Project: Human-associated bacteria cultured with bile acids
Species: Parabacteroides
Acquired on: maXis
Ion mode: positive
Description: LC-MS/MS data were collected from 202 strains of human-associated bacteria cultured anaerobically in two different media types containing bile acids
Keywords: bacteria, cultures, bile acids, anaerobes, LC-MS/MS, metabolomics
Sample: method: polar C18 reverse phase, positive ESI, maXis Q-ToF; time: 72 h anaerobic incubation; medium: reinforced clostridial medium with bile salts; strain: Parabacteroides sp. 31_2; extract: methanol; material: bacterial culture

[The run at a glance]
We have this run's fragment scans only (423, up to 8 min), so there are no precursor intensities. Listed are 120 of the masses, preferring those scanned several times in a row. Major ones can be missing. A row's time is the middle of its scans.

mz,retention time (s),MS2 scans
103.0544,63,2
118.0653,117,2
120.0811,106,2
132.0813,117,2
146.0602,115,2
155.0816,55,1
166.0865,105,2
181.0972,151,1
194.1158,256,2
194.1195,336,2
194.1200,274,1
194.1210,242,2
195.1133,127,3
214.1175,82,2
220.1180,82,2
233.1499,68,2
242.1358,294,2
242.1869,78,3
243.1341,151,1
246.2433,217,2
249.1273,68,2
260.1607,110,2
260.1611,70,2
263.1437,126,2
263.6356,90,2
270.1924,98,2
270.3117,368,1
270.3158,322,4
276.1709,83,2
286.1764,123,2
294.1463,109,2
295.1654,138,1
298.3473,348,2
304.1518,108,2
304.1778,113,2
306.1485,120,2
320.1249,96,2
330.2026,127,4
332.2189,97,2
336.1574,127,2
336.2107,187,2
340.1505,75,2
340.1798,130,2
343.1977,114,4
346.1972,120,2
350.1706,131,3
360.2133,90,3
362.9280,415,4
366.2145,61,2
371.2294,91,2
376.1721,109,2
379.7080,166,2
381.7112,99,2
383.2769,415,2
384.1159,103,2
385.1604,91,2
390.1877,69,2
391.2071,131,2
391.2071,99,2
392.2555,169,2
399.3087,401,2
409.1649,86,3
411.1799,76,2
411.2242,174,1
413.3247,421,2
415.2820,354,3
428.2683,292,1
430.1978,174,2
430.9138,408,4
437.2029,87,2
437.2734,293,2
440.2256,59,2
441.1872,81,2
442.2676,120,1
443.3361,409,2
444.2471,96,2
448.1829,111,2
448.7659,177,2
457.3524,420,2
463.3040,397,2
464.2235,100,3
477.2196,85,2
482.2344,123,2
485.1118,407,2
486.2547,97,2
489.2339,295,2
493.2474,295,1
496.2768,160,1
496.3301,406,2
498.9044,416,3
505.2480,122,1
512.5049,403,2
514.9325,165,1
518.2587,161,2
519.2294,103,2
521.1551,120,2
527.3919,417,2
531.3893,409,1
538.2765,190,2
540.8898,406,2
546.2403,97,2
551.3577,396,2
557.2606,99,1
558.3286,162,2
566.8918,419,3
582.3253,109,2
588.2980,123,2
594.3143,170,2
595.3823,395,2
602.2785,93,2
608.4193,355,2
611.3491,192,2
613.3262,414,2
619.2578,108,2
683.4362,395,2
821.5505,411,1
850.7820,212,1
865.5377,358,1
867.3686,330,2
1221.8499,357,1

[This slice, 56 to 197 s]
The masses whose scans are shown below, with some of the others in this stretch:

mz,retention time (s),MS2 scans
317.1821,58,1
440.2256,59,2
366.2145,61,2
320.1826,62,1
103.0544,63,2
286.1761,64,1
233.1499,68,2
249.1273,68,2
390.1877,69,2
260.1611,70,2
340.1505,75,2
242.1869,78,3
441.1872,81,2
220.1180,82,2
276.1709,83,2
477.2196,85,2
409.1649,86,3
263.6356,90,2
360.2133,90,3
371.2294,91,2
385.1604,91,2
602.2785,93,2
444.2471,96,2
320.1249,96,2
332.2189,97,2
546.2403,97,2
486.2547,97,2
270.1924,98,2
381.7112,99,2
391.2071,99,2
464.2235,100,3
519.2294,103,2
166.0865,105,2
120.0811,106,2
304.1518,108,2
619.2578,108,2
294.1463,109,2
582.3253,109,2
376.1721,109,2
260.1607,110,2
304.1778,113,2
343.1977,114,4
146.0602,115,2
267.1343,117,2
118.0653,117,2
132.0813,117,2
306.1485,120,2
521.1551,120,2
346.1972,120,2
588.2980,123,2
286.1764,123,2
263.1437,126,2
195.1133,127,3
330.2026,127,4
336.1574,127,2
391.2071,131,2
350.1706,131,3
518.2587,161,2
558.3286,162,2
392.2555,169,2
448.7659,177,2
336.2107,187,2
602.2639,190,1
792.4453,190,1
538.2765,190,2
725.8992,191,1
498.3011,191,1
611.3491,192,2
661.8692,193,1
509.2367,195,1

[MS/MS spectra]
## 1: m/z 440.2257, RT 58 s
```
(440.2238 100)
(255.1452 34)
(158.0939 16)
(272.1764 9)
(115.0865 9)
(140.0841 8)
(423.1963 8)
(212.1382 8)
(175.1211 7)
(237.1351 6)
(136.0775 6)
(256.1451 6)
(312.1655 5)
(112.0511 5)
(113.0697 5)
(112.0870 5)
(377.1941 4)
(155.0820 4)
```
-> Likely formula C18H29N7O6 ([M+H]+, ion C18H30N7O6+). (p = 0.94).
Structure candidates for C18H29N7O6 [M+H]+, most likely first: 16% N=C(N)NCCCC(NC(=O)C1CCCN1C(=O)CNC(=O)C1CCC(=O)N1)C(=O)O (in silico) | 84% none of these
Fragment ions: 440.2238 C18H30N7O6+ precursor | 423.1963 C18H27N6O6+ | 377.1941 C17H25N6O4+ | 312.1655 C13H22N5O4+ | 272.1764 C16H22N3O+ | 256.1451 C15H18N3O+ | 255.1452 C11H19N4O3+ | 237.1351 C11H17N4O2+ | 155.0820 C7H11N2O2+ | 115.0865 C5H11N2O+ | 112.0870 C5H10N3+ | 112.0511 C4H6N3O+

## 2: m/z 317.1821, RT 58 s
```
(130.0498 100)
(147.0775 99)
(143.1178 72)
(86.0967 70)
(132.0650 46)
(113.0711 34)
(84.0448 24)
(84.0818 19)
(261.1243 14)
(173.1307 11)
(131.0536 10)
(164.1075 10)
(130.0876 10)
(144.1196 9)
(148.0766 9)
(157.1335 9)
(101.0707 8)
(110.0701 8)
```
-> Likely formula C13H24N4O5 ([M+H]+, ion C13H25N4O5+). (p = 0.95).
Fragment ions: 164.1075 C10H14NO+ | 157.1335 C8H17N2O+ | 148.0766 C9H10NO+ | 143.1178 C7H15N2O+ | 132.0650 C5H10NO3+ | 130.0498 C5H8NO3+ | 113.0711 C5H9N2O+ | 101.0707 C4H9N2O+ | 86.0967 C5H12N+ | 84.0818 C5H10N+ | 84.0448 C4H6NO+

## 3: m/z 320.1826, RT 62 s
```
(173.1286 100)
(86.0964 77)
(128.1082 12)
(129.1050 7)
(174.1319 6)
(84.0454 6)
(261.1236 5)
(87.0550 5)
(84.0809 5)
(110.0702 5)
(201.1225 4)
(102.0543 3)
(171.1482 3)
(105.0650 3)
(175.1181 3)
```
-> Likely formula C13H25N3O6 ([M+H]+, ion C13H26N3O6+). (p = 0.97).
Structure candidates for C13H25N3O6 [M+H]+, most likely first: 26% Ser-Ile-Thr, CCC(C)C(NC(=O)C(N)CO)C(=O)NC(C(=O)O)C(C)O | 11% Ser-Leu-Thr, CC(C)CC(NC(=O)C(N)CO)C(=O)NC(C(=O)O)C(C)O | 63% none of these
Fragment ions: 173.1286 C8H17N2O2+ | 87.0550 C3H7N2O+ | 86.0964 C5H12N+ | 84.0809 C5H10N+

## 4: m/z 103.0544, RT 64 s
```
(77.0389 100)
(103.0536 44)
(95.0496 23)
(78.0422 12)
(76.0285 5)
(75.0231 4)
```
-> Composition C8H7+; not identified further. (p = 0.99).
Fragment ions: 103.0536 C8H7+ precursor | 77.0389 C6H5+

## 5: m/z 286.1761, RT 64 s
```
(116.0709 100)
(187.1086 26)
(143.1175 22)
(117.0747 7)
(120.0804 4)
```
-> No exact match. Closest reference: Leucylproline, CC(C)CC(N)C(=O)N1CCCC1C(=O)O ([M+H]+ 229.1547), shifted by +57.0215 (+C2H3NO). Ion C13H24N3O4+, neutral C13H23N3O4. Treat the relationship as a lead only.
Fragment ions: 187.1086 C8H15N2O3+ | 143.1175 C7H15N2O+ | 120.0804 C8H10N+ | 116.0709 C5H10NO2+

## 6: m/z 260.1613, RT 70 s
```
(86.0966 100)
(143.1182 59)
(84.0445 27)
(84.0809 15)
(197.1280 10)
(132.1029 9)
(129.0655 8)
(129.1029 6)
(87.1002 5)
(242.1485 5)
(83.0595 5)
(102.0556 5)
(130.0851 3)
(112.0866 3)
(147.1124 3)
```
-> Likely formula C11H21N3O4 ([M+H]+, ion C11H22N3O4+). (p = 0.98). Class: Carboxylic acids and derivatives.
Structure candidates for C11H21N3O4 [M+H]+, most likely first: 9% Gly-Ile-Ala, CCC(C)C(NC(=O)CN)C(=O)NC(C)C(=O)O | 6% Gly-Ala-Ile, CCC(C)C(NC(=O)C(C)NC(=O)CN)C(=O)O | 4% Ala-Gly-Ile, CCC(C)C(NC(=O)CNC(=O)C(C)N)C(=O)O | 3% Gly-Leu-Ala, CC(C)CC(NC(=O)CN)C(=O)NC(C)C(=O)O | 78% none of these
Fragment ions: 242.1485 C11H20N3O3+ | 197.1280 C10H17N2O2+ | 143.1182 C7H15N2O+ | 132.1029 C6H14NO2+ | 129.1029 C6H13N2O+ | 129.0655 C5H9N2O2+ | 102.0556 C4H8NO2+ | 86.0966 C5H12N+ | 84.0809 C5H10N+ | 84.0445 C4H6NO+ | 83.0595 C4H7N2+

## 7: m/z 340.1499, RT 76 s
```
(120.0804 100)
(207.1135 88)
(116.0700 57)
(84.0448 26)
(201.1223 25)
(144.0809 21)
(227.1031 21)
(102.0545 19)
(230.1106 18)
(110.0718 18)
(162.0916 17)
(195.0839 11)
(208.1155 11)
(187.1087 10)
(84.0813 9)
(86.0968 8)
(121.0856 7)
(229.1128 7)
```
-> Likely formula C15H21N3O6 ([M+H]+, ion C15H22N3O6+). (p = 0.94).
Structure candidates for C15H21N3O6 [M+H]+, most likely first: 21% Ser-Phe-Ser, NC(CO)C(=O)NC(Cc1ccccc1)C(=O)NC(CO)C(=O)O | 3% Phe-Ser-Ser, NC(Cc1ccccc1)C(=O)NC(CO)C(=O)NC(CO)C(=O)O | 76% none of these
Fragment ions: 227.1031 C10H15N2O4+ | 207.1135 C11H15N2O2+ | 201.1223 C9H17N2O3+ | 187.1087 C8H15N2O3+ | 162.0916 C10H12NO+ | 144.0809 C10H10N+ | 120.0804 C8H10N+ | 116.0700 C5H10NO2+ | 110.0718 C5H8N3+ | 102.0545 C4H8NO2+ | 86.0968 C5H12N+ | 84.0813 C5H10N+ | 84.0448 C4H6NO+

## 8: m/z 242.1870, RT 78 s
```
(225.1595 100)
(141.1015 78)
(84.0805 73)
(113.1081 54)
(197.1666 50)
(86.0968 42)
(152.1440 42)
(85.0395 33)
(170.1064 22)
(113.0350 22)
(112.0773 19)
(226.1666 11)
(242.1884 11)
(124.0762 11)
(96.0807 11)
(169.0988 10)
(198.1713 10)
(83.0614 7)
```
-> Likely formula C12H23N3O2 ([M+H]+, ion C12H24N3O2+). (p = 0.85).
Structure candidates for C12H23N3O2 [M+H]+, most likely first: 27% 3-(4-aminobutyl)-6-(2-methylpropyl)piperazine-2,5-dione, CC(C)CC1NC(=O)C(CCCCN)NC1=O | 8% 3-(4-aminobutyl)-6-[(2S)-butan-2-yl]piperazine-2,5-dione, CCC(C)C1NC(=O)C(CCCCN)NC1=O (in silico) | 65% none of these
Fragment ions: 242.1884 C12H24N3O2+ precursor | 225.1595 C12H21N2O2+ | 152.1440 C10H18N+ | 141.1015 C7H13N2O+ | 124.0762 C7H10NO+ | 113.1081 C6H13N2+ | 113.0350 C4H5N2O2+ | 96.0807 C6H10N+ | 86.0968 C5H12N+ | 85.0395 C3H5N2O+ | 84.0805 C5H10N+

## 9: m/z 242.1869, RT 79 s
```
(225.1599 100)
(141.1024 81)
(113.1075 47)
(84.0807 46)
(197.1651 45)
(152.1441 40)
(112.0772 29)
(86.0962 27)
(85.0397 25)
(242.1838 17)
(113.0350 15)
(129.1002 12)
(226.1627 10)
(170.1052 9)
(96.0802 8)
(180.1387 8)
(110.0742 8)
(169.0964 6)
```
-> Likely formula C12H23N3O2 ([M+H]+, ion C12H24N3O2+). (p = 0.86). Class: Carboxylic acids and derivatives.
Structure candidates for C12H23N3O2 [M+H]+, most likely first: 27% 3-(4-aminobutyl)-6-(2-methylpropyl)piperazine-2,5-dione, CC(C)CC1NC(=O)C(CCCCN)NC1=O | 8% 3-(4-aminobutyl)-6-[(2S)-butan-2-yl]piperazine-2,5-dione, CCC(C)C1NC(=O)C(CCCCN)NC1=O (in silico) | 65% none of these
Fragment ions: 242.1838 C12H24N3O2+ precursor | 225.1599 C12H21N2O2+ | 197.1651 C11H21N2O+ | 180.1387 C11H18NO+ | 169.0964 C8H13N2O2+ | 152.1441 C10H18N+ | 141.1024 C7H13N2O+ | 113.1075 C6H13N2+ | 113.0350 C4H5N2O2+ | 96.0802 C6H10N+ | 86.0962 C5H12N+ | 85.0397 C3H5N2O+ | 84.0807 C5H10N+

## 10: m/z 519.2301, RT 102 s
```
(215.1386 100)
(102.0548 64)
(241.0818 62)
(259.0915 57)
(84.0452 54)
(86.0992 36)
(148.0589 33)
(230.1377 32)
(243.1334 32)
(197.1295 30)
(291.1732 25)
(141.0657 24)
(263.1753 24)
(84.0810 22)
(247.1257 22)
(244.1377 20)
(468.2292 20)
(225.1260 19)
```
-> Likely formula C21H34N4O11 ([M+H]+, ion C21H35N4O11+). (p = 0.91). Class: Polypeptides.
Structure candidates for C21H34N4O11 [M+H]+, most likely first: 9% CC(C)CC(NC(=O)C(N)CCC(=O)O)C(=O)NC(CCC(=O)O)C(=O)NC(CCC(=O)O)C(=O)O (in silico) | 4% CCC(C)C(NC(=O)C(N)CCC(=O)O)C(=O)NC(CCC(=O)O)C(=O)NC(CCC(=O)O)C(=O)O (in silico) | 87% none of these
Fragment ions: 291.1732 C19H21N3+• | 263.1753 C15H23N2O2+ | 259.0915 C10H15N2O6+ | 243.1334 C11H19N2O4+ | 241.0818 C10H13N2O5+ | 230.1377 C11H20NO4+ | 215.1386 C10H19N2O3+ | 197.1295 C10H17N2O2+ | 141.0657 C6H9N2O2+ | 102.0548 C4H8NO2+ | 84.0810 C5H10N+ | 84.0452 C4H6NO+

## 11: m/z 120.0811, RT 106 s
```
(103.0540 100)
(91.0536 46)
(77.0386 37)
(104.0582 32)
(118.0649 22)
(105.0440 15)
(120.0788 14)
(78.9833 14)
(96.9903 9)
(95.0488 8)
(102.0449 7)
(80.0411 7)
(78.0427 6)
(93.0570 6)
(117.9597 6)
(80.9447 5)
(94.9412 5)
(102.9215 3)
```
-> Composition C8H10N+; not identified further. Possibly formed in the source. (p = 1.00).
Fragment ions: 103.0540 C8H7+ | 91.0536 C7H7+ | 77.0386 C6H5+

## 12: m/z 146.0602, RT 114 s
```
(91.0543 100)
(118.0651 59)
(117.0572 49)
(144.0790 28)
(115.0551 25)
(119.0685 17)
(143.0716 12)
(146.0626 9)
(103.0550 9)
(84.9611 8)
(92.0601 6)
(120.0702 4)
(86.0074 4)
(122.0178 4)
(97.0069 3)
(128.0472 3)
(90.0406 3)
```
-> Composition C9H8NO+; not identified further. (p = 1.00).
Fragment ions: 118.0651 C8H8N+ | 117.0572 C8H7N+• | 103.0550 C8H7+ | 91.0543 C7H7+

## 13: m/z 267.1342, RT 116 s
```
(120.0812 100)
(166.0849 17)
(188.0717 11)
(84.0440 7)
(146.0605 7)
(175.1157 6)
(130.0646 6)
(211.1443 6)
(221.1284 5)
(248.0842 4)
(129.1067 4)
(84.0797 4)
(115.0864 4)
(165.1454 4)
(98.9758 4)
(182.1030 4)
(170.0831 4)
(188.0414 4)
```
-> Likely formula C13H18N2O4 ([M+H]+, ion C13H19N2O4+). (p = 0.96).
Structure candidates for C13H18N2O4 [M+H]+, most likely first: 20% H-Thr-Phe-OH, CC(O)C(N)C(=O)NC(Cc1ccccc1)C(=O)O | 3% NC(CCO)C(=O)NC(Cc1ccccc1)C(=O)O (in silico) | 77% none of these
Fragment ions: 221.1284 C12H17N2O2+ | 211.1443 C11H19N2O2+ | 188.0717 C11H10NO2+ | 146.0605 C9H8NO+ | 130.0646 C9H8N+ | 120.0812 C8H10N+ | 115.0864 C5H11N2O+ | 84.0440 C4H6NO+

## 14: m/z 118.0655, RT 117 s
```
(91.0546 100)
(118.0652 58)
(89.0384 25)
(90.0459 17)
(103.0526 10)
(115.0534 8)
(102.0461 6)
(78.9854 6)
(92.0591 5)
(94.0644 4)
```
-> Composition C8H8N+; not identified further. (p = 1.00).
Fragment ions: 118.0652 C8H8N+ precursor | 91.0546 C7H7+ | 90.0459 C7H6+• | 89.0384 C7H5+

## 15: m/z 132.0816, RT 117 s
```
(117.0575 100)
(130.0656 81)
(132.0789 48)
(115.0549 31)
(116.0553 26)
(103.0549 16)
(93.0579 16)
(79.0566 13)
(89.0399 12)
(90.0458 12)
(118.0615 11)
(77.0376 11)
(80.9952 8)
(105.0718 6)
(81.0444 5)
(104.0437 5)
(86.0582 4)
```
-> Composition C9H10N+; not identified further. Possibly formed in the source. (p = 1.00).
Fragment ions: 117.0575 C8H7N+• | 115.0549 C9H7+ | 103.0549 C8H7+ | 93.0579 C6H7N+• | 90.0458 C7H6+• | 77.0376 C6H5+

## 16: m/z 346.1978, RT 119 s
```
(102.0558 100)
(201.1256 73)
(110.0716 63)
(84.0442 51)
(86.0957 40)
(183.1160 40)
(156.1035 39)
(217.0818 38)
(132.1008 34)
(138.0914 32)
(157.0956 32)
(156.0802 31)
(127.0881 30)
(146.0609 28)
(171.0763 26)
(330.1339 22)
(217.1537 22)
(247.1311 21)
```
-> Likely formula C15H27N3O6 ([M+H]+, ion C15H28N3O6+). (p = 0.91).
Fragment ions: 247.1311 C13H17N3O2+• | 217.1537 C10H21N2O3+ | 217.0818 C8H13N2O5+ | 201.1256 C12H15N3+• | 183.1160 C14H15+ | 171.0763 C7H11N2O3+ | 156.0802 C11H10N+ | 146.0609 C9H8NO+ | 138.0914 C8H12NO+ | 110.0716 C5H8N3+ | 102.0558 C4H8NO2+ | 86.0957 C5H12N+ | 84.0442 C4H6NO+

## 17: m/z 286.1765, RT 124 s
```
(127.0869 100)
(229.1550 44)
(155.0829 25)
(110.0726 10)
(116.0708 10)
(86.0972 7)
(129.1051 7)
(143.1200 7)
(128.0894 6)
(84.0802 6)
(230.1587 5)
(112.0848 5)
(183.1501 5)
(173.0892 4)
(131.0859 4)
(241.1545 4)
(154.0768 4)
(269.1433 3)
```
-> Likely formula C13H23N3O4 ([M+H]+, ion C13H24N3O4+). (p = 0.97).
Structure candidates for C13H23N3O4 [M+H]+, most likely first: 15% Gly-Pro-Ile, CCC(C)C(NC(=O)C1CCCN1C(=O)CN)C(=O)O | 13% Gly-Pro-Leu, CC(C)CC(NC(=O)C1CCCN1C(=O)CN)C(=O)O | 72% none of these
Fragment ions: 241.1545 C12H21N2O3+ | 229.1550 C11H21N2O3+ | 183.1501 C10H19N2O+ | 131.0859 C10H11+ | 127.0869 C6H11N2O+ | 116.0708 C5H10NO2+ | 86.0972 C5H12N+ | 84.0802 C5H10N+

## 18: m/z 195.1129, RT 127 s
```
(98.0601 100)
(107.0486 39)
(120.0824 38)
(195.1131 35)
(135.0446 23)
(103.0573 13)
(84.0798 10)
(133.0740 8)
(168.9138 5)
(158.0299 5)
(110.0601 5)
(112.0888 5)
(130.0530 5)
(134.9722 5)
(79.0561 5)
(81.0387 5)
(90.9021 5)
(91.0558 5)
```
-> Composition C10H15N2O2+; not identified further. (p = 0.92).
Fragment ions: 195.1131 C10H15N2O2+ precursor | 135.0446 C8H7O2+ | 110.0601 C6H8NO+ | 107.0486 C7H7O+ | 98.0601 C5H8NO+ | 84.0798 C5H10N+

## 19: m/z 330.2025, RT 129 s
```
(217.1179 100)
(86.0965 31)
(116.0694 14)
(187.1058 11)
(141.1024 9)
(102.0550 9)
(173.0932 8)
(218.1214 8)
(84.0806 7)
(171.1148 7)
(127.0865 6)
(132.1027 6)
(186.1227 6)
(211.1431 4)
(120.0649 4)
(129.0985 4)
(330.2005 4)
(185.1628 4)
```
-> Likely formula C15H27N3O5 ([M+H]+, ion C15H28N3O5+). (p = 0.97).
Fragment ions: 330.2005 C15H28N3O5+ precursor | 217.1179 C9H17N2O4+ | 211.1431 C11H19N2O2+ | 186.1227 C8H16N3O2+ | 141.1024 C7H13N2O+ | 132.1027 C6H14NO2+ | 127.0865 C6H11N2O+ | 120.0649 C4H10NO3+ | 102.0550 C4H8NO2+ | 86.0965 C5H12N+ | 84.0806 C5H10N+

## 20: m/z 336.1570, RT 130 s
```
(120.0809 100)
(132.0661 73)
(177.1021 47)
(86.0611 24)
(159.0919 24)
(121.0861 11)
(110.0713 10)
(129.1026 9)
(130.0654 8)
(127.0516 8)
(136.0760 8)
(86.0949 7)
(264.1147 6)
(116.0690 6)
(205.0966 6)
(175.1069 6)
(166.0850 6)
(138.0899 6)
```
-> Likely formula C16H21N3O5 ([M+H]+, ion C16H22N3O5+). (p = 0.94).
Structure candidates for C16H21N3O5 [M+H]+, most likely first: 20% NCC(=O)NC(Cc1ccccc1)C(=O)N1CC(O)CC1C(=O)O (in silico) | 3% NC(Cc1ccccc1)C(=O)NCC(=O)N1CC(O)CC1C(=O)O (in silico) | 77% none of these
Fragment ions: 205.0966 C11H13N2O2+ | 177.1021 C10H13N2O+ | 175.1069 C7H15N2O3+ | 159.0919 C10H11N2+ | 136.0760 C8H10NO+ | 132.0661 C5H10NO3+ | 130.0654 C9H8N+ | 129.1026 C6H13N2O+ | 120.0809 C8H10N+ | 110.0713 C5H8N3+

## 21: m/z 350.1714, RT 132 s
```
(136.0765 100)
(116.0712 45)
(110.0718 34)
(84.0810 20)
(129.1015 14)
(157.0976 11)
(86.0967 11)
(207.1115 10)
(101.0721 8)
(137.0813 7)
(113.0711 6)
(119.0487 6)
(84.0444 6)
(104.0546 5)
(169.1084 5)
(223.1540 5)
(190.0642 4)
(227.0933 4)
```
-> Likely formula C17H23N3O5 ([M+H]+, ion C17H24N3O5+). (p = 0.96).
Fragment ions: 190.0642 C14H8N+ | 157.0976 C7H13N2O2+ | 136.0765 C8H10NO+ | 129.1015 C6H13N2O+ | 119.0487 C8H7O+ | 116.0712 C5H10NO2+ | 113.0711 C5H9N2O+ | 110.0718 C5H8N3+ | 86.0967 C5H12N+ | 84.0810 C5H10N+ | 84.0444 C4H6NO+

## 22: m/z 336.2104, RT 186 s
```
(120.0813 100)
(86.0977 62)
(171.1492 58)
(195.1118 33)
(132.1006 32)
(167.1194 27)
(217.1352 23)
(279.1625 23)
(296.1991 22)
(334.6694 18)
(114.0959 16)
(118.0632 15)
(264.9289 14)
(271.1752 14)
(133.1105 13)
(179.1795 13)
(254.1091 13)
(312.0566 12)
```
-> Ion formula probably C18H30N3OS+.

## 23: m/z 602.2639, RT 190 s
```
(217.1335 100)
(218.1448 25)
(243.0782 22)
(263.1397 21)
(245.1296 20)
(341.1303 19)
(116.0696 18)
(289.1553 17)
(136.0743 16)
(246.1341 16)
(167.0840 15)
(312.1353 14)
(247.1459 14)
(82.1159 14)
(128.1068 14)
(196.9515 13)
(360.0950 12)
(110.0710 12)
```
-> Likely formula C29H39N5O7S ([M+H]+, ion C29H40N5O7S+). This scan alone may not settle the call. (p = 0.88).
Structure candidates for C29H39N5O7S [M+H]+, most likely first: 18% CSCCC(NC(=O)C1CCC(=O)N1)C(=O)N1CCCC1C(=O)NC(Cc1ccccc1)C(=O)N1CCCC1C(=O)O (in silico) | 82% none of these
Fragment ions: 289.1553 C16H21N2O3+ | 263.1397 C14H19N2O3+ | 245.1296 C14H17N2O2+ | 217.1335 C13H17N2O+ | 167.0840 C5H15N2O2S+ | 136.0743 C6H8N4+• | 128.1068 C7H14NO+ | 110.0710 C5H8N3+

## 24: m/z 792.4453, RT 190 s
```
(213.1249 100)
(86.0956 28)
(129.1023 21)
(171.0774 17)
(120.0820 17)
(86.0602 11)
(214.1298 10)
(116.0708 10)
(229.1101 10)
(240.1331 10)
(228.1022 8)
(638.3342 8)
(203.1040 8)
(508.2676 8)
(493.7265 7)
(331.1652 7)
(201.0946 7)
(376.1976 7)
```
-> By mass alone: 116.0708 C5H10NO2+, 86.0956 C5H12N+, 86.0602 C4H8NO+. Possible markers: 86.0956 (leucine or isoleucine immonium). No formula scored well. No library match.

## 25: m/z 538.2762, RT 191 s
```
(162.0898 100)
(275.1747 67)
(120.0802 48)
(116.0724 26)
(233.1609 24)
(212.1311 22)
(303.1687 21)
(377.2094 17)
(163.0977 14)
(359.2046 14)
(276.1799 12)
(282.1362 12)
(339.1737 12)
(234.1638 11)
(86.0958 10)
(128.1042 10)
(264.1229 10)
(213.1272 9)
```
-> Likely formula C26H39N3O9 ([M+H]+, ion C26H40N3O9+). (p = 0.80).
Structure candidates for C26H39N3O9 [M+H]+, most likely first: 12% CC(C)CC(NC(=O)C(Cc1ccccc1)NCC(=O)C(O)C(O)C(O)CO)C(=O)N1CCCC1C(=O)O (in silico) | 3% CC(C)CC(NC(=O)C(Cc1ccccc1)NC1OC(CO)C(O)C(O)C1O)C(=O)N1CCCC1C(=O)O (in silico) | 85% none of these
Fragment ions: 303.1687 C17H23N2O3+ | 282.1362 C17H18N2O2+• | 275.1747 C16H23N2O2+ | 264.1229 C14H18NO4+ | 213.1272 C15H17O+ | 212.1311 C14H16N2+• | 120.0802 C8H10N+ | 86.0958 C5H12N+

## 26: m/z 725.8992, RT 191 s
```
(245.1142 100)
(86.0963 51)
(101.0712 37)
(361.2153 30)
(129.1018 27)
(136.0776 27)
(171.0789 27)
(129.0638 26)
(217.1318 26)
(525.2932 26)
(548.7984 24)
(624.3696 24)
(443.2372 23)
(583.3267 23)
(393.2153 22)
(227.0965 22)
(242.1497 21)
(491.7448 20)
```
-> By mass alone: 101.0712 C4H9N2O+, 86.0963 C5H12N+. Possible markers: 86.0963 (leucine or isoleucine immonium). No formula scored well. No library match.

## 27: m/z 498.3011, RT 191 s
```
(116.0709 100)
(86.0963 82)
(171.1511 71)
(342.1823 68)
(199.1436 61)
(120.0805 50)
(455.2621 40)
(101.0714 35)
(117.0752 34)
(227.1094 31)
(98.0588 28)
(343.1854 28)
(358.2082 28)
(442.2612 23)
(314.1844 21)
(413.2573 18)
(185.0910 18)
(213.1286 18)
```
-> By mass alone: 120.0805 C8H10N+, 116.0709 C5H10NO2+, 101.0714 C4H9N2O+, 86.0963 C5H12N+. Possible markers: 120.0805 (phenylalanine immonium), 86.0963 (leucine or isoleucine immonium). No formula scored well. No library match.

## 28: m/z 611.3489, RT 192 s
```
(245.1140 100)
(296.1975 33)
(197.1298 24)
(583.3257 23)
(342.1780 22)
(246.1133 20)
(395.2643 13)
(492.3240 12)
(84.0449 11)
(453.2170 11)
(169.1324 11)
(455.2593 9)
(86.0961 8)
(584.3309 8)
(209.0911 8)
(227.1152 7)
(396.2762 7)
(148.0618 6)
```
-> By mass alone: 86.0961 C5H12N+, 84.0449 C4H6NO+. No formula scored well. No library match.

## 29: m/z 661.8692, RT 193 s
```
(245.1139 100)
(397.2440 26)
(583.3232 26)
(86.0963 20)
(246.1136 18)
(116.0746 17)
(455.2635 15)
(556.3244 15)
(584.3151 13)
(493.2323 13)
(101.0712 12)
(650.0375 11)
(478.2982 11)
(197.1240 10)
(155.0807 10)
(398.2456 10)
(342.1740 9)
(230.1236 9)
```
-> By mass alone: 101.0712 C4H9N2O+, 86.0963 C5H12N+. Possible markers: 86.0963 (leucine or isoleucine immonium). No formula scored well. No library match.

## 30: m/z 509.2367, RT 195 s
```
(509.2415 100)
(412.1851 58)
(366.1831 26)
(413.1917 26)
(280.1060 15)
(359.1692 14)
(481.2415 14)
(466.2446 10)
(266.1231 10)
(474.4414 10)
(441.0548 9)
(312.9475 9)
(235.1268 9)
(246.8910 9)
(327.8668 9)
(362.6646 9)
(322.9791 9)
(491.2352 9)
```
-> Neutral losses: CO to 481.2415. No formula scored well. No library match.

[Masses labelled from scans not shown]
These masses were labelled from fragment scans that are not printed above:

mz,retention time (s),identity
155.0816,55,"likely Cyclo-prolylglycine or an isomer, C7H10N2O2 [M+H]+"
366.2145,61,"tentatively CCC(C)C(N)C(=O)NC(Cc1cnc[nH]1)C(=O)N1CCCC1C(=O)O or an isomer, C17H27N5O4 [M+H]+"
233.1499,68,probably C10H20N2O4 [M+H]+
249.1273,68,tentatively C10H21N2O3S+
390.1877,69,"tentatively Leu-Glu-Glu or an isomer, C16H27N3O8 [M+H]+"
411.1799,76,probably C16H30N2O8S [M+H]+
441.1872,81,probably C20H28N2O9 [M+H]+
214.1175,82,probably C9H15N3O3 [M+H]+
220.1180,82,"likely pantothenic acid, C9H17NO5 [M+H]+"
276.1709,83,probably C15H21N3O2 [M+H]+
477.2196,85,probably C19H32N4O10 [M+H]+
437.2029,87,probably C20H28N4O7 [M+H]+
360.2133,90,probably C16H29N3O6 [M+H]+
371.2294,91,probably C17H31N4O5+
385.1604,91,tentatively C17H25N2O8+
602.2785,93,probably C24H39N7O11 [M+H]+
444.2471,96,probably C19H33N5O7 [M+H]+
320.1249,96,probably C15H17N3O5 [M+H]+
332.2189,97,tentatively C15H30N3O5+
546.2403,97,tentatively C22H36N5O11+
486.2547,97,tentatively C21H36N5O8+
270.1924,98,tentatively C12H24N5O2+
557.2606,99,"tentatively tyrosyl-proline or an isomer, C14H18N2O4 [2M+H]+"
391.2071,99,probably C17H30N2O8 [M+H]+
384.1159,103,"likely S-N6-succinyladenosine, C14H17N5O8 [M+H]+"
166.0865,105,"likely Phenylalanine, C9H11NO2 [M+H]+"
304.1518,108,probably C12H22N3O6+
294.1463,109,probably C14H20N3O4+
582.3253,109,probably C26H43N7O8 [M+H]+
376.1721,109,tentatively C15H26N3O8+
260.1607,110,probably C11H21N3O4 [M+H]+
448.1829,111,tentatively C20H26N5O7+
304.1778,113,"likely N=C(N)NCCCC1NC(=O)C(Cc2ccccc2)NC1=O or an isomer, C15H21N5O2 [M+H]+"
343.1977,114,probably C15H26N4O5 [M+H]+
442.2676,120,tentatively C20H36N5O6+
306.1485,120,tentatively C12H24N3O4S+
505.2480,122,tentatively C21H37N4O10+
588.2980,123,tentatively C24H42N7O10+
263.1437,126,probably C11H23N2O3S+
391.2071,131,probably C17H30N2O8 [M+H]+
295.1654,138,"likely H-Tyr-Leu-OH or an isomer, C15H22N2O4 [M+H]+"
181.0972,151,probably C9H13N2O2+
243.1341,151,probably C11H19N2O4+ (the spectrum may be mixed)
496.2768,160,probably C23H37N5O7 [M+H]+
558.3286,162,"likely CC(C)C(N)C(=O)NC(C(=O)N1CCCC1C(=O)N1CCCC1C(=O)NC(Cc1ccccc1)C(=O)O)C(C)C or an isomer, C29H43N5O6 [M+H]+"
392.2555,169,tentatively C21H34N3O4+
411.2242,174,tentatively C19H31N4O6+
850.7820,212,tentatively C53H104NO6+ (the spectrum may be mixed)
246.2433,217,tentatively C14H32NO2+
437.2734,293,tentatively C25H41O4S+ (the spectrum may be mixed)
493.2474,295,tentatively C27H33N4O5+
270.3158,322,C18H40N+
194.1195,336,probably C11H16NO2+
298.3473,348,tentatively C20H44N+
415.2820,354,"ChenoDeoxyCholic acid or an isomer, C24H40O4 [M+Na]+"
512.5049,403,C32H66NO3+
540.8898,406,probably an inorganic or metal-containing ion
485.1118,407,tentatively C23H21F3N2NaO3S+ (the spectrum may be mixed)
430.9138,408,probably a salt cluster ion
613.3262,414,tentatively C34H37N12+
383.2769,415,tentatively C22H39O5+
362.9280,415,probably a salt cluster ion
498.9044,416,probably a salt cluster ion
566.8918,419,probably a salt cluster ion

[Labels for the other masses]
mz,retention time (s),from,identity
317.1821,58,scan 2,probably C13H24N4O5 [M+H]+
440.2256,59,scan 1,probably C18H29N7O6 [M+H]+
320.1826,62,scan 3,probably C13H25N3O6 [M+H]+
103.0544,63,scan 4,C8H7+
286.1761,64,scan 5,probably C13H23N3O4 [M+H]+
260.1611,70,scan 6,probably C11H21N3O4 [M+H]+
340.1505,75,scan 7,probably C15H21N3O6 [M+H]+
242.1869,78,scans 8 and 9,probably C12H23N3O2 [M+H]+
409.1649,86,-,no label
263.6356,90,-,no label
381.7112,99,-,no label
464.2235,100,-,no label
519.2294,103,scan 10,probably C21H34N4O11 [M+H]+
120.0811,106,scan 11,C8H10N+
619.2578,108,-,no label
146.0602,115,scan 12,C9H8NO+
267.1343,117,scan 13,probably C13H18N2O4 [M+H]+
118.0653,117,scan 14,C8H8N+
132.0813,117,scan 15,C9H10N+
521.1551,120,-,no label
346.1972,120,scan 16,probably C15H27N3O6 [M+H]+
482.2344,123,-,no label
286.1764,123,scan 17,probably C13H23N3O4 [M+H]+
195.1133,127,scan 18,C10H15N2O2+
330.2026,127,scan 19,probably C15H27N3O5 [M+H]+
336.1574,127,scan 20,probably C16H21N3O5 [M+H]+
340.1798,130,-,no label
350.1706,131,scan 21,probably C17H23N3O5 [M+H]+
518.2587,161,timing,probably [M+Na]+ of the molecule that gives 496.2768 (C23H37N5O7)
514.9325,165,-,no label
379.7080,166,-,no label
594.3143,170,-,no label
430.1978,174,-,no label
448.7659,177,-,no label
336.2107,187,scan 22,tentatively C18H30N3OS+
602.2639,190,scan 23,probably C29H39N5O7S [M+H]+
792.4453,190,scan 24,no label
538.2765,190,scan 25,probably C26H39N3O9 [M+H]+
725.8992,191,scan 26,no label
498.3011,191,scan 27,no label
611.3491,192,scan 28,no label
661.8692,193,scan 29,no label
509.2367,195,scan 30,no label
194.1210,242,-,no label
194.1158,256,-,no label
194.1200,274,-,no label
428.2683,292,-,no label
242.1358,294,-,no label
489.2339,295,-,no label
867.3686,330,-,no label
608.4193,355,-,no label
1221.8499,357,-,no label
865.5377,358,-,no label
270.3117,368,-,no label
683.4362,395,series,"likely a PEG-type polymer or detergent, in a series with steps of C2H4O"
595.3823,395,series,"likely a PEG-type polymer or detergent, in a series with steps of C2H4O"
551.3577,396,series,"likely a PEG-type polymer or detergent, in a series with steps of C2H4O"
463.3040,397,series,"likely a PEG-type polymer or detergent, in a series with steps of C2H4O"
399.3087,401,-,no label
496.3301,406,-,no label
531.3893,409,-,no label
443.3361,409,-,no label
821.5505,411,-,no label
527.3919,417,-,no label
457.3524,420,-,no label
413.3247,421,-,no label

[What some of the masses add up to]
- At 160 s, 2 masses probably come from one molecule, C23H37N5O7: 496.2768 [M+H]+ and 518.2587 [M+Na]+.